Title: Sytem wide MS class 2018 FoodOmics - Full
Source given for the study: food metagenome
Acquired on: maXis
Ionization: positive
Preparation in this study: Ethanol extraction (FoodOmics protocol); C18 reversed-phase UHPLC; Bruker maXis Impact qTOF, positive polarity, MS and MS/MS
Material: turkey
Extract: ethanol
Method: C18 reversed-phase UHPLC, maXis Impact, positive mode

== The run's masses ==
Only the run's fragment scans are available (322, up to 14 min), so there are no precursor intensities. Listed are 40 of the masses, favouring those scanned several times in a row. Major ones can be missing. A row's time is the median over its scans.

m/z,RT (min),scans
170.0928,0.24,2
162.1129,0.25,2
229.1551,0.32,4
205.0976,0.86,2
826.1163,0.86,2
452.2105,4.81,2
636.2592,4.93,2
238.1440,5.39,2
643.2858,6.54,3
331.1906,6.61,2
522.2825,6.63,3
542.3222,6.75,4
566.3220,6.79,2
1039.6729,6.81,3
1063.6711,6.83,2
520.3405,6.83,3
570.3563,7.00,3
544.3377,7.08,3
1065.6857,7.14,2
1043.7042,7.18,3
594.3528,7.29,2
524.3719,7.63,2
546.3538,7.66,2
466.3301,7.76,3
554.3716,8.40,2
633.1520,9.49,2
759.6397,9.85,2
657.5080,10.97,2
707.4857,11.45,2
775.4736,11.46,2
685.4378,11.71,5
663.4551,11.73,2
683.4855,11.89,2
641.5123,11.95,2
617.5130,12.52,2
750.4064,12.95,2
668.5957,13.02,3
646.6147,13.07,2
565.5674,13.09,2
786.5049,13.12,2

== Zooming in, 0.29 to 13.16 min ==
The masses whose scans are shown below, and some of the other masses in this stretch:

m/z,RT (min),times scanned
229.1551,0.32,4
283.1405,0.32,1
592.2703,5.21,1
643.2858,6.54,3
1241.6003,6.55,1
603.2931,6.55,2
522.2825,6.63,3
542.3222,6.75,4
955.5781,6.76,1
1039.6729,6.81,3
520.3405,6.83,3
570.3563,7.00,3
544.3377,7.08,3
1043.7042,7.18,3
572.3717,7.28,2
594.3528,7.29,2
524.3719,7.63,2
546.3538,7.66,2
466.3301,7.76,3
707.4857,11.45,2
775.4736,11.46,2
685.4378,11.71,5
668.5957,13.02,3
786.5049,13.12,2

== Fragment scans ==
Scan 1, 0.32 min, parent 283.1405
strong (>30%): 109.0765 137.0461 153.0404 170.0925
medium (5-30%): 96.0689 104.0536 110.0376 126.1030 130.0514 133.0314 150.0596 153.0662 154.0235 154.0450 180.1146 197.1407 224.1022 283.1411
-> Ion C12H19N4O4+, likely [M+H]+ of C12H18N4O4; structure open.
Chance of each structure for C12H18N4O4 [M+H]+: CC(=O)NCCC(=O)NC(Cc1cncn1C)C(=O)O (in silico), p=12%; Cn1cncc1CC(NC(=O)CCCNC=O)C(=O)O (in silico), p=6%; other, p=82%
Assigned peaks: 109.0765 = C6H9N2+; 126.1030 = C6H12N3+; 130.0514 = C5H8NO3+; 137.0461 = C5H5N4O+; 153.0662 = C7H9N2O2+; 170.0925 = C7H12N3O2+; 180.1146 = C9H14N3O+; 197.1407 = C9H17N4O+ (C3H2O3 lost); 283.1411 = C12H19N4O4+ (precursor)

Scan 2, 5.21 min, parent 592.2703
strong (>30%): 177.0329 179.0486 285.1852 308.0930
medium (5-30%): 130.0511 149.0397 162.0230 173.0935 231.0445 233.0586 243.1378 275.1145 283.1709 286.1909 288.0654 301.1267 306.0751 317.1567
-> Low-mass fragments fit 130.0511 C5H8NO3+. No formula scored well. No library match.

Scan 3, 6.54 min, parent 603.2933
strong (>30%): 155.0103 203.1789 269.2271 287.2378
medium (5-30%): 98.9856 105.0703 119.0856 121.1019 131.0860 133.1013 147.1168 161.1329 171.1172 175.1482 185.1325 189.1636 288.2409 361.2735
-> Tentative composition C29H48O11P+.
Assigned peaks: 98.9856 = H4O4P+; 105.0703 = C8H9+; 119.0856 = C9H11+; 121.1019 = C9H13+; 131.0860 = C10H11+; 133.1013 = C10H13+; 147.1168 = C11H15+; 155.0103 = C3H8O5P+; 161.1329 = C12H17+; 171.1172 = C13H15+; 175.1482 = C13H19+; 185.1325 = C14H17+; 269.2271 = C20H29+; 287.2378 = C20H31O+

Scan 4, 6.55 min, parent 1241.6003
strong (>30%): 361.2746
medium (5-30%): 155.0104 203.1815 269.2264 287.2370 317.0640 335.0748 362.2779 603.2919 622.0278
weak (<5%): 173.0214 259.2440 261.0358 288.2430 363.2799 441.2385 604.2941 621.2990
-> Tentative composition C58H99O24P2+.
Assigned peaks: 155.0104 = C3H8O5P+; 317.0640 = C9H18O10P+; 335.0748 = C9H20O11P+; 361.2746 = C23H37O3+

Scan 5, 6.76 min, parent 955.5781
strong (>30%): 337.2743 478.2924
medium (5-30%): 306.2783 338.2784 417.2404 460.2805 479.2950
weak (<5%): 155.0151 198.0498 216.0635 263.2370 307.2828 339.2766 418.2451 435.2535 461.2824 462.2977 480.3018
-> Tentative composition C46H89N2O14P2+. Likely class: Glycerophospholipids.
Assigned peaks: 216.0635 = C5H15NO6P+; 337.2743 = C21H37O3+; 480.3018 = C23H48NO5P2+

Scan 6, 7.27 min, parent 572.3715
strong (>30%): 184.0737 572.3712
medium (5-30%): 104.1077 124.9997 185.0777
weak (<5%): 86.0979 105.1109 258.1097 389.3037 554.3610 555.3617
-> [M+H]+ of LPC 22:4, C30H54NO7P (rule-based lipid annotation).
Assigned peaks: 104.1077 = C5H14NO+; 124.9997 = C2H6O4P+; 184.0737 = C5H15NO4P+; 554.3610 = C30H53NO6P+ (H2O lost); 572.3712 = C30H55NO7P+ (precursor)

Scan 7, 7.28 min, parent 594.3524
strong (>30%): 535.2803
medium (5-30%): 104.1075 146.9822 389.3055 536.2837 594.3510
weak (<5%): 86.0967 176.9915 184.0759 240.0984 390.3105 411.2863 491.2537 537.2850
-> Elutes with scan 6, and together they fit one molecule, C30H54NO7P, as [M+H]+ there and [M+Na]+ here. Tentatively the lipid LPC 22:4 (C30H54NO7P, [M+Na]+).
Assigned peaks: 104.1075 = C5H14NO+; 146.9822 = C2H5NaO4P+; 535.2803 = C27H45NaO7P+ (C3H9N lost); 594.3510 = C30H54NNaO7P+ (precursor)

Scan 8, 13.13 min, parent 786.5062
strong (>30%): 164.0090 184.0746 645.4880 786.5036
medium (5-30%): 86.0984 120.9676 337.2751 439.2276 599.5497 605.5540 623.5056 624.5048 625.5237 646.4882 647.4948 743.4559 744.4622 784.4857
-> Ion formula C43H74NNaO8P+; adduct and structure open.
Assigned peaks: 164.0090 = C2H8NNaO4P+; 337.2751 = C21H37O3+; 439.2276 = C23H36O6P+; 605.5540 = C39H73O4+; 625.5237 = C41H69O4+; 645.4880 = C41H66NaO4+; 743.4559 = C40H67NNaO8P+•; 744.4622 = C40H68NNaO8P+ (C3H6 lost); 786.5036 = C43H74NNaO8P+ (precursor)

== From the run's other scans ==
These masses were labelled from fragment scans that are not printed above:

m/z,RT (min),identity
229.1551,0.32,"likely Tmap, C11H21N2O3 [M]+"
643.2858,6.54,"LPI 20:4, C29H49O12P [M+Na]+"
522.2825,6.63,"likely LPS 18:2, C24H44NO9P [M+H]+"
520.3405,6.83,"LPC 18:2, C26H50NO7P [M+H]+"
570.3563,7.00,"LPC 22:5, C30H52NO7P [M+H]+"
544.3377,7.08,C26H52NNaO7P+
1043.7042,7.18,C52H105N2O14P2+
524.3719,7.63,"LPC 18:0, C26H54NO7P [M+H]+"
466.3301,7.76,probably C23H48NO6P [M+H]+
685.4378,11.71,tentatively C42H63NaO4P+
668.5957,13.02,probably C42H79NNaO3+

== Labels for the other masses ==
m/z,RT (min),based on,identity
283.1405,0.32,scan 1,probably C12H18N4O4 [M+H]+
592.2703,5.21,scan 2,unknown
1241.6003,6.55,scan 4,tentatively C58H99O24P2+
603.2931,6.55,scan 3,tentatively C29H48O11P+
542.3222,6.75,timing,probably [M+Na]+ of the molecule that gives 520.3405 (LPC 18:2)
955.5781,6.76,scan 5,tentatively C46H89N2O14P2+
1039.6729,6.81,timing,probably [2M+H]+ of the molecule that gives 520.3405 (LPC 18:2)
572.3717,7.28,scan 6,"LPC 22:4, C30H54NO7P [M+H]+"
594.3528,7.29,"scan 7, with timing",probably [M+Na]+ of the molecule that gives 572.3717 (LPC 22:4)
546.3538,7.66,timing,probably [M+Na]+ of the molecule that gives 524.3719 (LPC 18:0)
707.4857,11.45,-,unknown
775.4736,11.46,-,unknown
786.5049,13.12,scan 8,C43H74NNaO8P+

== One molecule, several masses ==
- At 6.83 min, 3 masses probably come from one molecule, LPC 18:2 (C26H50NO7P): 520.3405 [M+H]+, 542.3222 [M+Na]+ and 1039.6729 [2M+H]+.
- At 7.28 min, 2 masses probably come from one molecule, LPC 22:4 (C30H54NO7P): 572.3717 [M+H]+ and 594.3528 [M+Na]+.
- At 7.63 min, 2 masses probably come from one molecule, LPC 18:0 (C26H54NO7P): 524.3719 [M+H]+ and 546.3538 [M+Na]+.